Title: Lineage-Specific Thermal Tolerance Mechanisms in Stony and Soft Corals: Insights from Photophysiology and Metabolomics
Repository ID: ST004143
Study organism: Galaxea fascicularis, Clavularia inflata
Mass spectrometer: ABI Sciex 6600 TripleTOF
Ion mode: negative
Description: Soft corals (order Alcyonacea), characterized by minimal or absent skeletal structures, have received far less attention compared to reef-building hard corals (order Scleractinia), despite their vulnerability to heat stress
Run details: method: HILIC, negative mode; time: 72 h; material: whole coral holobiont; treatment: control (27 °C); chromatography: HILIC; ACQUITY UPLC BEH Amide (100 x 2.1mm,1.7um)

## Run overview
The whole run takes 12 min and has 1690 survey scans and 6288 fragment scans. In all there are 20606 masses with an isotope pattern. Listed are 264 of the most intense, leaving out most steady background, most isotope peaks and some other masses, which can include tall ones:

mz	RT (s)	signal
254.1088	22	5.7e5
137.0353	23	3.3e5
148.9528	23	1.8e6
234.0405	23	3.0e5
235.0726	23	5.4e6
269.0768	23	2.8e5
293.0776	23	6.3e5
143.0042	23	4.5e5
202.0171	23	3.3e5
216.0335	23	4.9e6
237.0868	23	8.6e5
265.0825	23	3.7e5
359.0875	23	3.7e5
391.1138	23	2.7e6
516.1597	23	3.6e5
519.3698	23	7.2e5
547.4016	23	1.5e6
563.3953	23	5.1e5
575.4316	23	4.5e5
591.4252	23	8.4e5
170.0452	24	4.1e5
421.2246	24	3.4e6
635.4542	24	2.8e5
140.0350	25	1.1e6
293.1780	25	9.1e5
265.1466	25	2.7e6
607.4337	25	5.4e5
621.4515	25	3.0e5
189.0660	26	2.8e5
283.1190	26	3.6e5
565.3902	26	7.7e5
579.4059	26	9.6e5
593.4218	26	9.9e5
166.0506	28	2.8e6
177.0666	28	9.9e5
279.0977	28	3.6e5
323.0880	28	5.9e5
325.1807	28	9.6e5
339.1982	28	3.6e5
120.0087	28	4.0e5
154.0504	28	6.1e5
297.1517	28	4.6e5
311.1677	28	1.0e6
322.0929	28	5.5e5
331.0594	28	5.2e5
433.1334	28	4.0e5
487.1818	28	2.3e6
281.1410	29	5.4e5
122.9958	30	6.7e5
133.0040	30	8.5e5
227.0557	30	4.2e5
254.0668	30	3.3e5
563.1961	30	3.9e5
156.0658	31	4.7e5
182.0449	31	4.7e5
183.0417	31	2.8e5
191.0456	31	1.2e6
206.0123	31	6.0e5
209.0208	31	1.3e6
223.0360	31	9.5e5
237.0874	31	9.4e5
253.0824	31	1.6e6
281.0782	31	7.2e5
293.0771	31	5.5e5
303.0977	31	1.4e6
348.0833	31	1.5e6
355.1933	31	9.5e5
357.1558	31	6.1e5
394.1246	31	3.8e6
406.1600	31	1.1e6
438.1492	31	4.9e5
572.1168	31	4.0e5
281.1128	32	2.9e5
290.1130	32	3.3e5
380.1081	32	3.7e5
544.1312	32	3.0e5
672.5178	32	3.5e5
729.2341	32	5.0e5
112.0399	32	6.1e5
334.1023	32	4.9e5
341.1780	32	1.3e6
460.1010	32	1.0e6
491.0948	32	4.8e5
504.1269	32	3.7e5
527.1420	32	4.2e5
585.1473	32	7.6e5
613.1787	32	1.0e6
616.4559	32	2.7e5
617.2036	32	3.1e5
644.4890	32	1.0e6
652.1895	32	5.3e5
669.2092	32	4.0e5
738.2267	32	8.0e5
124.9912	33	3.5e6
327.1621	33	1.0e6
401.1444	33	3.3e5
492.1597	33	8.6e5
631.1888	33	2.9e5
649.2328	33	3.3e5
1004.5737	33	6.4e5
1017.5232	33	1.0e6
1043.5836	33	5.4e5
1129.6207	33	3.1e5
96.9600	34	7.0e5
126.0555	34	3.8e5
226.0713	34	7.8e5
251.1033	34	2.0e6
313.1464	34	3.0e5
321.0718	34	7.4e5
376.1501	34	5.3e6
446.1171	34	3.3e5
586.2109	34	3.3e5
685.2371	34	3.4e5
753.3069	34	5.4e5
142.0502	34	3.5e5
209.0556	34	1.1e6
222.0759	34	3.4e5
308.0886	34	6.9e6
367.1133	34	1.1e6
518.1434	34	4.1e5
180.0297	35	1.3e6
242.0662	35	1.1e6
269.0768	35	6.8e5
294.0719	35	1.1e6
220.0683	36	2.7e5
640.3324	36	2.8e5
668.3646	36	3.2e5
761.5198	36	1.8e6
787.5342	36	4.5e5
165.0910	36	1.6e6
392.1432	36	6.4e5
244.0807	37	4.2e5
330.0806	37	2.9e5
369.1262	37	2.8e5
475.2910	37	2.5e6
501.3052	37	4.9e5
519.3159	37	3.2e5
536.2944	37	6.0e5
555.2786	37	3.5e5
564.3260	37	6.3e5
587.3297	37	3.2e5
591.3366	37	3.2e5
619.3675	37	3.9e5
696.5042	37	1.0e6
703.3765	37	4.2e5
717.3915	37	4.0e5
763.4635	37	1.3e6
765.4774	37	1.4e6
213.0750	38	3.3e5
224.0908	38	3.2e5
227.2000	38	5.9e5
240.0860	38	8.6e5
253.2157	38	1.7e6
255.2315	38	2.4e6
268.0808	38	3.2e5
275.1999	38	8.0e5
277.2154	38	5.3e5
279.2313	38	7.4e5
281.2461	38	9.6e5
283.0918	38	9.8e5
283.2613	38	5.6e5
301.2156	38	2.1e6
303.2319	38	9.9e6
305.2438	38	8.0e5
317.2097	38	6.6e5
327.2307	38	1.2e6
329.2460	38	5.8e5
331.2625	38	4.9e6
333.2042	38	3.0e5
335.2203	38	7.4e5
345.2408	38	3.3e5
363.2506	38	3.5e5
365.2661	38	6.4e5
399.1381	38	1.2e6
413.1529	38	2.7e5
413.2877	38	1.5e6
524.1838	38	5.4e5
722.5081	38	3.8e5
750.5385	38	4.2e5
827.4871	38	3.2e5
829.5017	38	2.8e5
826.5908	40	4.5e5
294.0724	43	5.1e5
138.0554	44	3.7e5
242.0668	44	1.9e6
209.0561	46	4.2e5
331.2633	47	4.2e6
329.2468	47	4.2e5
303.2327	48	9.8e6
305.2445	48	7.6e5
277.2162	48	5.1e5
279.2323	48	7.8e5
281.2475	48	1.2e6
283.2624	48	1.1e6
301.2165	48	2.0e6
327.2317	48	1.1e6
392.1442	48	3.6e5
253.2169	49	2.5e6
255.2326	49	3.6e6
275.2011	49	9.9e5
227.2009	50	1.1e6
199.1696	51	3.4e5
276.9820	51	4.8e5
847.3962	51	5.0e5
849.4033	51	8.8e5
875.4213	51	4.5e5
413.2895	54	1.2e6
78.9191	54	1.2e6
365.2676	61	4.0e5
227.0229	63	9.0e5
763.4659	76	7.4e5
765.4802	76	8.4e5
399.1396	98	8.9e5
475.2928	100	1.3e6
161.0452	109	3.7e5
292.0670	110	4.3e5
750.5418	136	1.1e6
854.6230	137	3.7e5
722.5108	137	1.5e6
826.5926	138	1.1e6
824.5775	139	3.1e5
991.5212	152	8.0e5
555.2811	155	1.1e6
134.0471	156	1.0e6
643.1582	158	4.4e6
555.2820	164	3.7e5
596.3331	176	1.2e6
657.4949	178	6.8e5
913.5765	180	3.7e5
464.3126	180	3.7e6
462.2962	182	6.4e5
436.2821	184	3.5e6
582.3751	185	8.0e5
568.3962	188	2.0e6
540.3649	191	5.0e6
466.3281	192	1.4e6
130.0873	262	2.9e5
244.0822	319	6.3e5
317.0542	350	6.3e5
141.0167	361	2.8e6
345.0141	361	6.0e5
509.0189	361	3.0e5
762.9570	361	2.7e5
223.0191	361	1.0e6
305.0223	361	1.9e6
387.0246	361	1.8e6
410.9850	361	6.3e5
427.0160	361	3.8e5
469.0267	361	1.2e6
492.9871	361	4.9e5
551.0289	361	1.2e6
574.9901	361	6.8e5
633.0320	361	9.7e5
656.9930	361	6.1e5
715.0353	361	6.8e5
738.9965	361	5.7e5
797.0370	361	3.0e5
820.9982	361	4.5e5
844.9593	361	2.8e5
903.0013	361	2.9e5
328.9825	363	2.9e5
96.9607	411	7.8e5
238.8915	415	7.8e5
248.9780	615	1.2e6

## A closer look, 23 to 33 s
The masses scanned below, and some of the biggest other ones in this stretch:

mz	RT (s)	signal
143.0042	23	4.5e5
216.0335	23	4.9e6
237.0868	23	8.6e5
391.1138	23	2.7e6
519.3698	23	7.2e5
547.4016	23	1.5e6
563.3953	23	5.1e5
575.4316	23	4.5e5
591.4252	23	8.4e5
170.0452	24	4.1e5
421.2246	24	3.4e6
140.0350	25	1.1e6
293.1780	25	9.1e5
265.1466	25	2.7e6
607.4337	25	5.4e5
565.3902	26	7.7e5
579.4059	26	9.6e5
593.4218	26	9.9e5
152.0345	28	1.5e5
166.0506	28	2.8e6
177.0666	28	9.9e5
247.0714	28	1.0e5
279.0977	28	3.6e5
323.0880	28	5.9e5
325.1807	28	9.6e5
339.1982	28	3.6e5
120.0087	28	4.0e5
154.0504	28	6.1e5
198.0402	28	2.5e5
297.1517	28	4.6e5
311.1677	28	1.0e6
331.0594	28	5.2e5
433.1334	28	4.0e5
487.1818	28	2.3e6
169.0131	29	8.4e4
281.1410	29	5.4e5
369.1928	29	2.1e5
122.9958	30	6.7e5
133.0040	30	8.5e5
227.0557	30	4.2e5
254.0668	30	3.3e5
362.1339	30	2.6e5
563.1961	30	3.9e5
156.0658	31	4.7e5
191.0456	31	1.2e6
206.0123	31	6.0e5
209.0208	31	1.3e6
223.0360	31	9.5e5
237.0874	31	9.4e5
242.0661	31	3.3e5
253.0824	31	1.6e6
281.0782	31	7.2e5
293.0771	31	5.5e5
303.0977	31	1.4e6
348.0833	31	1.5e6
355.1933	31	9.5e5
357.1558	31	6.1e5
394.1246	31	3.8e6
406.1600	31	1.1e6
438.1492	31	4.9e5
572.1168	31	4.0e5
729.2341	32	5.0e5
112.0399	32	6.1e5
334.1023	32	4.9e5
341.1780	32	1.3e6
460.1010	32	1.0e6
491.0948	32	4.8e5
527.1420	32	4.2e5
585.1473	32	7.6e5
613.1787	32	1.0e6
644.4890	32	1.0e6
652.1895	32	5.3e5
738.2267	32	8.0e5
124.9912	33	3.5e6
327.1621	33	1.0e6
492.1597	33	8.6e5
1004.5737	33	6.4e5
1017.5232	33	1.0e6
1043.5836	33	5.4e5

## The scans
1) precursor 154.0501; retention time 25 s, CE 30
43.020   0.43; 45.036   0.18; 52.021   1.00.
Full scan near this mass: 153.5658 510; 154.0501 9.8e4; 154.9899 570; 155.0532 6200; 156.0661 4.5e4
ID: Likely formula C7H9NO3 ([M-H]-, ion C7H8NO3-). Much of the strong signal is not assigned to this ion.

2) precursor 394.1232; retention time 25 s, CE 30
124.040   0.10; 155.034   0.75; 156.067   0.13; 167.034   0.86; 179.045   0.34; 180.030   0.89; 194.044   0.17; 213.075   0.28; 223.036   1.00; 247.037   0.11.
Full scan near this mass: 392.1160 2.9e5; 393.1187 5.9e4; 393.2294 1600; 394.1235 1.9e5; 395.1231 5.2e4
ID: Candidate ion formulas, none certain: C17H20N3O8-, score 0.39.

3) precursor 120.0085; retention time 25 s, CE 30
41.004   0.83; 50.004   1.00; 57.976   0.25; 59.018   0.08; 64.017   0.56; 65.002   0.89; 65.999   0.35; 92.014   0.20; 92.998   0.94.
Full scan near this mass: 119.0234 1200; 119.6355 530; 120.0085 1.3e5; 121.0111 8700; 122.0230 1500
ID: Likely formula C6H3NO2 ([M-H]-, ion C6H2NO2-).
Peak formulas, by exact mass: 50.004 C3N- loss of C3H2O2; 64.017 C4H2N- loss of C2O2; 65.002 C4HO- loss of C2HNO; 65.999 C3NO- loss of C3H2O
Structure candidates for C6H3NO2 [M-H]-, most likely first: 4-oxopyran-2-carbonitrile, N#Cc1cc(=O)cco1: 10%; furan-2-carbonyl cyanide, N#CC(=O)c1ccco1: 5%; N#Cc1cccc(=O)o1 (in silico): 4%; N#CC1=CC(=O)CC1=O (in silico): 4%; none of these: 77%

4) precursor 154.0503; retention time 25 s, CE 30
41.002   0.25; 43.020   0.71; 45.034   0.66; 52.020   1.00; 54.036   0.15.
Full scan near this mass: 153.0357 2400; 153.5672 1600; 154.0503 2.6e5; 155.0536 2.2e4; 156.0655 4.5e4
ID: Likely formula C7H9NO3 ([M-H]-, ion C7H8NO3-).
Peak formulas, by exact mass: 41.002 C2HO-; 43.020 C2H3O-; 45.034 C2H5O-; 52.020 C3H2N-; 54.036 C3H4N-

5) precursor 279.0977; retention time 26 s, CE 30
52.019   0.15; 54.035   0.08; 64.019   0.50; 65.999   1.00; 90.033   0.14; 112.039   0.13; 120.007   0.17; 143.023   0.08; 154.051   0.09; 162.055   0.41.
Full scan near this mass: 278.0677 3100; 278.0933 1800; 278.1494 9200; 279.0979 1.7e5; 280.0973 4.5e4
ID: Likely formula C13H16N2O5 ([M-H]-, ion C13H15N2O5-).
Peak formulas, by exact mass: 52.019 C3H2N-; 54.035 C3H4N-; 64.019 C4H2N-; 65.999 C3NO-; 90.033 C6H4N-; 112.039 C5H6NO2-; 154.051 C7H8NO3-; 162.055 C9H8NO2-

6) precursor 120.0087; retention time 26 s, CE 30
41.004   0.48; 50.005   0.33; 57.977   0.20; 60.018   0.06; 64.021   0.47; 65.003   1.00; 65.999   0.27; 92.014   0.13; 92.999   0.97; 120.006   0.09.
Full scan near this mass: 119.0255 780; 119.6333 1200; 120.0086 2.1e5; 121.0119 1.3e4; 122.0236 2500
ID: Elutes with scan 5, whose fragments include this mass, so it may be a piece broken off in the ion source. From this scan alone: Likely formula C6H3NO2 ([M-H]-, ion C6H2NO2-).
Peak formulas, by exact mass: 50.005 C3N- loss of C3H2O2; 64.021 C4H2N- loss of C2O2; 65.003 C4HO- loss of C2HNO; 65.999 C3NO- loss of C3H2O
Structure candidates for C6H3NO2 [M-H]-, most likely first: 4-oxopyran-2-carbonitrile, N#Cc1cc(=O)cco1: 10%; furan-2-carbonyl cyanide, N#CC(=O)c1ccco1: 5%; N#Cc1cccc(=O)o1 (in silico): 4%; N#CC1=CC(=O)CC1=O (in silico): 4%; none of these: 77%

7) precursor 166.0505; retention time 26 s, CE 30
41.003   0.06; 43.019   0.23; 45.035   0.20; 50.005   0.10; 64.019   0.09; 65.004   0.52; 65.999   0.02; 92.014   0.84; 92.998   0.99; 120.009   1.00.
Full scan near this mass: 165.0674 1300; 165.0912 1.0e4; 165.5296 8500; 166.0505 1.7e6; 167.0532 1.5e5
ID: The ion is C8H8NO3-.
Peak formulas, by exact mass: 41.003 C2HO-; 43.019 C2H3O-; 45.035 C2H5O-; 50.005 C3N-; 64.019 C4H2N-; 65.004 C4HO-

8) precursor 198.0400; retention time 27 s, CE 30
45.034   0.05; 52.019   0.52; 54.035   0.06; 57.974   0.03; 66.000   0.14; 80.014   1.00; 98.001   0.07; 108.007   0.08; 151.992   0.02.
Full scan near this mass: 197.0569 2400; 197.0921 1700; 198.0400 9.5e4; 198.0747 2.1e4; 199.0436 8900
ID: The ion is C8H8NO5-.
Peak formulas, by exact mass: 45.034 C2H5O-; 52.019 C3H2N-; 54.035 C3H4N-; 66.000 C3NO-; 80.014 C4H2NO-

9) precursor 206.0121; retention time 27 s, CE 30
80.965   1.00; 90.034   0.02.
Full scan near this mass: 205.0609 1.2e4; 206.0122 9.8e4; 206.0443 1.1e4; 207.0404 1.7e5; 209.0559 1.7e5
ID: Likely formula C6H9NO5S ([M-H]-, ion C6H8NO5S-). This scan alone may not settle the call.
Peak formulas, by exact mass: 80.965 HO3S-
Structure candidates for C6H9NO5S [M-H]-, most likely first: 1-ethyl-2,5-dioxopyrrolidine-3-sulfonic acid, CCN1C(=O)CC(S(=O)(=O)O)C1=O: 13%; none of these: 87%

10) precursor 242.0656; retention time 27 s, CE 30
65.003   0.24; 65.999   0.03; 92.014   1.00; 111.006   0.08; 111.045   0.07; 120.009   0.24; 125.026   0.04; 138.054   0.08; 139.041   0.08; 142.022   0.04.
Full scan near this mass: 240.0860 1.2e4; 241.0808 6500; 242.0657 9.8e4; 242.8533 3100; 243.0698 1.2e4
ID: Best ion formula, uncertain: C10H12NO6-.
Peak formulas, by exact mass: 65.003 C4HO-; 111.045 C6H7O2-; 125.026 C6H5O3-; 139.041 C7H7O3-

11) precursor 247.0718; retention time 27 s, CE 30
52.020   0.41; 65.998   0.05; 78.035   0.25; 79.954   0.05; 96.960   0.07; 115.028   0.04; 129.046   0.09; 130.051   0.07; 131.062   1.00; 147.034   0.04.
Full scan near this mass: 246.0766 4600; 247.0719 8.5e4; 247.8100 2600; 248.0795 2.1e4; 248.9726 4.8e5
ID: Likely formula C12H12N2O4 ([M-H]-, ion C12H11N2O4-).
Peak formulas, by exact mass: 52.020 C3H2N-; 65.998 C3NO-; 78.035 C5H4N-; 129.046 C8H5N2-; 131.062 C8H7N2-

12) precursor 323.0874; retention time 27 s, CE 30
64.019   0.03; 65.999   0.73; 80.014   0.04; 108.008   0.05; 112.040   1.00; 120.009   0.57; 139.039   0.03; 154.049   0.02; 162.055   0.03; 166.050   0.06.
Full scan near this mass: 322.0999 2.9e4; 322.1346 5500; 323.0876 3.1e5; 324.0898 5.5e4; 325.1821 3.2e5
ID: Best ion formula, uncertain: C14H15N2O7-.
Peak formulas, by exact mass: 65.999 C3NO-; 112.040 C5H6NO2-; 166.050 C8H8NO3-

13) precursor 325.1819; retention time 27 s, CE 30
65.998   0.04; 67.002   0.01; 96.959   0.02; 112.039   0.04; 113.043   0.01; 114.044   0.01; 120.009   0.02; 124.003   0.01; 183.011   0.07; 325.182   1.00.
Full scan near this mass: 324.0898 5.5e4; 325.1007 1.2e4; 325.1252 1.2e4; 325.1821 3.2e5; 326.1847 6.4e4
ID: Best ion formula, uncertain: C18H29O3S-. This scan alone may not settle the call.

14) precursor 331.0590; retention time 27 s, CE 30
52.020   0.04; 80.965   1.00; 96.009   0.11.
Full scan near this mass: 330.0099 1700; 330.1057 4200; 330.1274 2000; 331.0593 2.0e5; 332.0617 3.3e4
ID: Best ion formula, uncertain: C12H15N2O7S-.
Peak formulas, by exact mass: 80.965 HO3S-; 96.009 C4H2NO2-

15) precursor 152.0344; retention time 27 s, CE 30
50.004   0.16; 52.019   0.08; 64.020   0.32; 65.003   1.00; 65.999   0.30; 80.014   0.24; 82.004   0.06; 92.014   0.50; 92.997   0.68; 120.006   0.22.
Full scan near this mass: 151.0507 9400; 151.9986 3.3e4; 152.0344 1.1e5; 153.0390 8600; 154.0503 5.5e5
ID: The ion is C7H6NO3-.
Peak formulas, by exact mass: 50.004 C3N-; 52.019 C3H2N-; 64.020 C4H2N- loss of C3H4O3; 65.003 C4HO- loss of C3H5NO2; 65.999 C3NO- loss of C4H6O2; 80.014 C4H2NO- loss of C3H4O2

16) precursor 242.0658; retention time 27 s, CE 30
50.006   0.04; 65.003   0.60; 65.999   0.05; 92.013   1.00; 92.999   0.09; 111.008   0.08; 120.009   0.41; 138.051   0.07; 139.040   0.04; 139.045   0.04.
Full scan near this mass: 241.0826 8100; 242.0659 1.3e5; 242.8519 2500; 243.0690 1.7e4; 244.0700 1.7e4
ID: Best ion formula, uncertain: C10H12NO6-.
Peak formulas, by exact mass: 65.003 C4HO-; 65.999 C3NO-; 111.008 C5H3O3-

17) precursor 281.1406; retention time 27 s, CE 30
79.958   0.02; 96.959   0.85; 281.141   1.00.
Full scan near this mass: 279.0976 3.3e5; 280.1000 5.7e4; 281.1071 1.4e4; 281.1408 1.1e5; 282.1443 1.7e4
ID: Likely formula C12H26O5S ([M-H]-, ion C12H25O5S-). This scan alone may not settle the call.
Peak formulas, by exact mass: 96.959 HO4S-; 281.141 C12H25O5S- precursor
Structure candidates for C12H26O5S [M-H]-, most likely first: 12-hydroxydodecyl hydrogen sulfate, O=S(=O)(O)OCCCCCCCCCCCCO: 11%; 2-hydroxydodecyl hydrogen sulfate, CCCCCCCCCCC(O)COS(=O)(=O)O: 6%; none of these: 83%

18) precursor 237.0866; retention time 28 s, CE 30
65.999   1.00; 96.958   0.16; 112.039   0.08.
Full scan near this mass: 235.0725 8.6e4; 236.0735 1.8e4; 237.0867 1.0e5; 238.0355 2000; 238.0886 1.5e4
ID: Likely formula C11H14N2O4 ([M-H]-, ion C11H13N2O4-). This scan alone may not settle the call.
Peak formulas, by exact mass: 65.999 C3NO-; 112.039 C5H6NO2-

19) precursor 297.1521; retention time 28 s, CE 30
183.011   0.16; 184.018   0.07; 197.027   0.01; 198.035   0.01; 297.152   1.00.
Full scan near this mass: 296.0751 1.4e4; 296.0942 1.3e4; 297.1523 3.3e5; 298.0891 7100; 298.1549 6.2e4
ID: Likely formula C16H26O3S ([M-H]-, ion C16H25O3S-).
Peak formulas, by exact mass: 183.011 C8H7O3S-; 197.027 C9H9O3S-; 297.152 C16H25O3S- precursor
Structure candidates for C16H26O3S [M-H]-, most likely first: 4-decan-3-ylbenzenesulfonic acid, CCCCCCCC(CC)c1ccc(S(=O)(=O)O)cc1: 19%; 4-decan-2-ylbenzenesulfonic acid, CCCCCCCCC(C)c1ccc(S(=O)(=O)O)cc1: 7%; 4-decylbenzenesulfonic acid, CCCCCCCCCCc1ccc(S(=O)(=O)O)cc1: 5%; 4-decan-5-ylbenzenesulfonic acid, CCCCCC(CCCC)c1ccc(S(=O)(=O)O)cc1: 4%; C10-LAS, CCCCCCC(CCC)c1ccc(S(=O)(=O)O)cc1: 4%; none of these: 61%

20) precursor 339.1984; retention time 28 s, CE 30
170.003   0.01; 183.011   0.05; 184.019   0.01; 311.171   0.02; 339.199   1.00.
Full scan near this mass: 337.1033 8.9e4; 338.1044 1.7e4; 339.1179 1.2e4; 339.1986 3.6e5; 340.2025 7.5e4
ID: Likely formula C19H32O3S ([M-H]-, ion C19H31O3S-).
Peak formulas, by exact mass: 183.011 C8H7O3S-; 311.171 C17H27O3S- loss of C2H4; 339.199 C19H31O3S- precursor
Structure candidates for C19H32O3S [M-H]-, most likely first: 4-tridecylbenzenesulfonic acid, CCCCCCCCCCCCCc1ccc(S(=O)(=O)O)cc1: 50%; 3-tridecylbenzenesulfonic acid, CCCCCCCCCCCCCc1cccc(S(=O)(=O)O)c1: 6%; none of these: 44%

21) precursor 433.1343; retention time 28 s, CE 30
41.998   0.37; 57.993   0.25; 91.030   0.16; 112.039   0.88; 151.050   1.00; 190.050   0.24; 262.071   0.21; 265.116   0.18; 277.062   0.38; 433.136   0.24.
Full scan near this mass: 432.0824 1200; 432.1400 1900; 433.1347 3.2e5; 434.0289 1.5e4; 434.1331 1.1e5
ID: Candidate ion formulas, none certain: C19H21N4O8-, score 0.17.

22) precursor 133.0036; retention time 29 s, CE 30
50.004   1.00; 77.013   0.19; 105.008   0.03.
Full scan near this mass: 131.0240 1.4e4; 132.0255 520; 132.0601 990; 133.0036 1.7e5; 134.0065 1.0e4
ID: Likely formula C6H2N2O2 ([M-H]-, ion C6HN2O2-).
Peak formulas, by exact mass: 50.004 C3N- loss of C3HNO2; 77.013 C4HN2- loss of C2O2

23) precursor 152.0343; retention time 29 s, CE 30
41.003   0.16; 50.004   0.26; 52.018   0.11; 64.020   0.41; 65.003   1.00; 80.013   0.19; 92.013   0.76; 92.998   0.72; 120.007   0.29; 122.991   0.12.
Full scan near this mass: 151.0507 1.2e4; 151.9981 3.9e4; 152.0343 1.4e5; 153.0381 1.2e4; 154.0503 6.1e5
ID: The ion is C7H6NO3-.
Peak formulas, by exact mass: 41.003 C2HO-; 50.004 C3N-; 52.018 C3H2N-; 64.020 C4H2N- loss of C3H4O3; 65.003 C4HO- loss of C3H5NO2; 80.013 C4H2NO- loss of C3H4O2

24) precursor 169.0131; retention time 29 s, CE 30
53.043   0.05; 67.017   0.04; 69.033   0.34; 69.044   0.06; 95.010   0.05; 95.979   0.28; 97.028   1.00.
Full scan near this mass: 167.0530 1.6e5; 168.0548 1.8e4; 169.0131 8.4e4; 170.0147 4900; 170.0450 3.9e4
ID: Likely formula C7H6O5 ([M-H]-, ion C7H5O5-). This scan alone may not settle the call.
Peak formulas, by exact mass: 69.033 C4H5O- loss of C3O4; 97.028 C5H5O2- loss of C2O3

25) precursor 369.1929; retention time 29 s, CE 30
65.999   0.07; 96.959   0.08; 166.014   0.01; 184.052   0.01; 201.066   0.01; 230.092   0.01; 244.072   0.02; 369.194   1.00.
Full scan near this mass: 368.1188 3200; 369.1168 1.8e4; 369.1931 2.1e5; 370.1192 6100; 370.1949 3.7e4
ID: Best ion formula, uncertain: C16H33O7S-. This ion alone may not settle the call.

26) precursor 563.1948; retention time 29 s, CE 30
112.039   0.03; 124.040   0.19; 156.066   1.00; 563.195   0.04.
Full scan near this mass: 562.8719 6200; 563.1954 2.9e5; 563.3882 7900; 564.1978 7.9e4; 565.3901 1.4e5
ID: Candidate ion formulas, none certain: C18H36N4O14P-, score 0.19.

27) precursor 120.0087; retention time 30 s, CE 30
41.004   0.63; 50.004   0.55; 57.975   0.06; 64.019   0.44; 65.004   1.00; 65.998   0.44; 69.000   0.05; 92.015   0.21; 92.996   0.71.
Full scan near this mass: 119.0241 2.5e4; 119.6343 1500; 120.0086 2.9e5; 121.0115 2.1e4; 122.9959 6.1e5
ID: Elutes with scan 5, whose fragments include this mass, so it may be a piece formed before the scan. Without that clue: Likely formula C6H3NO2 ([M-H]-, ion C6H2NO2-).
Peak formulas, by exact mass: 50.004 C3N- loss of C3H2O2; 64.019 C4H2N- loss of C2O2; 65.004 C4HO- loss of C2HNO; 65.998 C3NO- loss of C3H2O
Structure candidates for C6H3NO2 [M-H]-, most likely first: 4-oxopyran-2-carbonitrile, N#Cc1cc(=O)cco1: 10%; furan-2-carbonyl cyanide, N#CC(=O)c1ccco1: 5%; N#Cc1cccc(=O)o1 (in silico): 4%; N#CC1=CC(=O)CC1=O (in silico): 4%; none of these: 77%

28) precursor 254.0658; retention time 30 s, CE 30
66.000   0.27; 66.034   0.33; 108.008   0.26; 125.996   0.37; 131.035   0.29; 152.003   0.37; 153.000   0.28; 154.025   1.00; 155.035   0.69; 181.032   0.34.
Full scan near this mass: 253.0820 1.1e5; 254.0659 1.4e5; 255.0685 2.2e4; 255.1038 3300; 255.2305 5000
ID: Best ion formula, uncertain: C11H12NO6-. This scan alone may not settle the call.
Peak formulas, by exact mass: 66.000 C3NO-; 66.034 C4H4N-; 131.035 C5H7O4-; 155.035 C7H7O4- loss of C4H5NO2

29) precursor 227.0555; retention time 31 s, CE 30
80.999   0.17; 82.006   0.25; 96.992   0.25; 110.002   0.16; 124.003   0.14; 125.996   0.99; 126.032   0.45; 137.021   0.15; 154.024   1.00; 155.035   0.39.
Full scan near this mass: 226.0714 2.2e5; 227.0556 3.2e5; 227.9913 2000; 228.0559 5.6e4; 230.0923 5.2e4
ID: Likely formula C10H12O6 ([M-H]-, ion C10H11O6-).
Peak formulas, by exact mass: 80.999 C4HO2-; 96.992 C4HO3-; 155.035 C7H7O4- loss of C3H4O2
Structure candidates for C10H12O6 [M-H]-, most likely first: CCOC(=O)C=C1OC(=O)C(O)=C1OCC: 10%; CCOC(=O)c1cc(O)c(C(=O)OCC)o1 (in silico): 9%; none of these: 81%

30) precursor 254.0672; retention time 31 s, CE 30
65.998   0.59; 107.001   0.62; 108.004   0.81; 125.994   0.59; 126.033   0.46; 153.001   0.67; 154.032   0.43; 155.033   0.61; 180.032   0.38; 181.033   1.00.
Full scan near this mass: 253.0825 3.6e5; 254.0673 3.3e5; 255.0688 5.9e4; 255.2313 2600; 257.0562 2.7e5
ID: Best ion formula, uncertain: C11H12NO6-. This scan alone may not settle the call.
Peak formulas, by exact mass: 65.998 C3NO-; 155.033 C7H7O4- loss of C4H5NO2; 180.032 C8H6NO4- loss of C3H6O2

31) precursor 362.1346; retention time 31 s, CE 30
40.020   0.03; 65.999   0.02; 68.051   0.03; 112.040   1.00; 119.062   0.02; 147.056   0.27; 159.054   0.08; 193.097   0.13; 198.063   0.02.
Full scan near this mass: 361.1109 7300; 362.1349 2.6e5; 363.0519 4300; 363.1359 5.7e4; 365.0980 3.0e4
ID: Best ion formula, uncertain: C17H20N3O6-. This ion alone may not settle the call.
Peak formulas, by exact mass: 112.040 C5H6NO2-; 147.056 C8H7N2O-; 193.097 C10H13N2O2-

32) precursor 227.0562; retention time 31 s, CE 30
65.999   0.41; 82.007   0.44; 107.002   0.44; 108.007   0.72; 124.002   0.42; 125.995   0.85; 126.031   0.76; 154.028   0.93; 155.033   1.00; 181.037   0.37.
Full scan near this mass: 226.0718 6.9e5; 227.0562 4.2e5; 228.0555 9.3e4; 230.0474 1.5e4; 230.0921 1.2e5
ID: Likely formula C10H12O6 ([M-H]-, ion C10H11O6-).
Peak formulas, by exact mass: 155.033 C7H7O4- loss of C3H4O2
Structure candidates for C10H12O6 [M-H]-, most likely first: CCOC(=O)C=C1OC(=O)C(O)=C1OCC: 10%; CCOC(=O)c1cc(O)c(C(=O)OCC)o1 (in silico): 9%; none of these: 81%

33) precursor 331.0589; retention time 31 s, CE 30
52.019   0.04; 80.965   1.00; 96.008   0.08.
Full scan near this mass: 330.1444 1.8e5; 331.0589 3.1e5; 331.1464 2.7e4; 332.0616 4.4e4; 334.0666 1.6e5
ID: Best ion formula, uncertain: C12H15N2O7S-.
Peak formulas, by exact mass: 80.965 HO3S-; 96.008 C4H2NO2-

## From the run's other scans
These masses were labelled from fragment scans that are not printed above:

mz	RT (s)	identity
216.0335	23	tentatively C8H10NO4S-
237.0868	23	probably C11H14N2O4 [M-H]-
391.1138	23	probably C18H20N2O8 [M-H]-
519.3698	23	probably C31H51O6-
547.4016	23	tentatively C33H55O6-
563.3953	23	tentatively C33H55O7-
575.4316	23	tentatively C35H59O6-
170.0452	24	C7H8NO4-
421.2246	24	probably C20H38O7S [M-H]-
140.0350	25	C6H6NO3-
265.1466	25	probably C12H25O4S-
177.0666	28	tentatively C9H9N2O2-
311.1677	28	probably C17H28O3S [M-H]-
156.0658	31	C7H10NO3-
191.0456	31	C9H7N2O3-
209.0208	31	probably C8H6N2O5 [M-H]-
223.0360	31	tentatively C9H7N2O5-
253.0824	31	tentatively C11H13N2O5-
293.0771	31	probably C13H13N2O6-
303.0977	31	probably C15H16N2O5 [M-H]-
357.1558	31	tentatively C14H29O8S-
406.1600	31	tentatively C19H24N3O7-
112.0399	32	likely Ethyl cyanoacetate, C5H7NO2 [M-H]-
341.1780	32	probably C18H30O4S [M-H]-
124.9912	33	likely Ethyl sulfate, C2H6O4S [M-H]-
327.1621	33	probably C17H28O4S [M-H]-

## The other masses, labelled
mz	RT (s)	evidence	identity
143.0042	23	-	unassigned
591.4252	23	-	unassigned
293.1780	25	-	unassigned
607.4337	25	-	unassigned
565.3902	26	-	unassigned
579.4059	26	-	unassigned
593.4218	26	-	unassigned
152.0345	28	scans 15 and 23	C7H6NO3-
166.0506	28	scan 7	C8H8NO3-
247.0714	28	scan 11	probably C12H12N2O4 [M-H]-
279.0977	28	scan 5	probably C13H16N2O5 [M-H]-
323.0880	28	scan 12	tentatively C14H15N2O7-
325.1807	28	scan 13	tentatively C18H29O3S-
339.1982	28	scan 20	probably C19H32O3S [M-H]-
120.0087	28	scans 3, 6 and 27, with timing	C6H2NO2-, probably an in-source fragment of the molecule that gives 279.0977 (C13H16N2O5)
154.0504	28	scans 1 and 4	probably C7H9NO3 [M-H]- (the spectrum may be mixed)
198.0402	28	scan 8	C8H8NO5-
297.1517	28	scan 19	probably C16H26O3S [M-H]-
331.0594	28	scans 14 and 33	tentatively C12H15N2O7S-
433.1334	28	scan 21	unassigned
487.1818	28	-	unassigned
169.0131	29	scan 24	probably C7H6O5 [M-H]-
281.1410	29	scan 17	probably C12H26O5S [M-H]-
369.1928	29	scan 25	tentatively C16H33O7S-
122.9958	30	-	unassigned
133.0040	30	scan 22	probably C6H2N2O2 [M-H]-
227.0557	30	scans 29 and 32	probably C10H12O6 [M-H]-
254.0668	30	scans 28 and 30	tentatively C11H12NO6-
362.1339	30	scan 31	tentatively C17H20N3O6-
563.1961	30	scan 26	unassigned
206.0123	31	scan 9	probably C6H9NO5S [M-H]-
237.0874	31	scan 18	probably C11H14N2O4 [M-H]-
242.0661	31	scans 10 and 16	tentatively C10H12NO6-
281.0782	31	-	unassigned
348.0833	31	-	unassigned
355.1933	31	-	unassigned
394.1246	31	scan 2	unassigned
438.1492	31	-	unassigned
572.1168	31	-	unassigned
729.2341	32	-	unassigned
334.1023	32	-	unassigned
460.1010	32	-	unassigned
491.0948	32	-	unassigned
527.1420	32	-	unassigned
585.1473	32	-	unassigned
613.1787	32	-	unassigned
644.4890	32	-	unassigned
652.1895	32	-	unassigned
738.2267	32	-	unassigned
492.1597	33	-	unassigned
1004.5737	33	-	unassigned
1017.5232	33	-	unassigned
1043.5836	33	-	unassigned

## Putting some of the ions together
- At 28 s, 2 masses probably come from one molecule, C13H16N2O5: 279.0977 [M-H]- and 120.0087 fragment.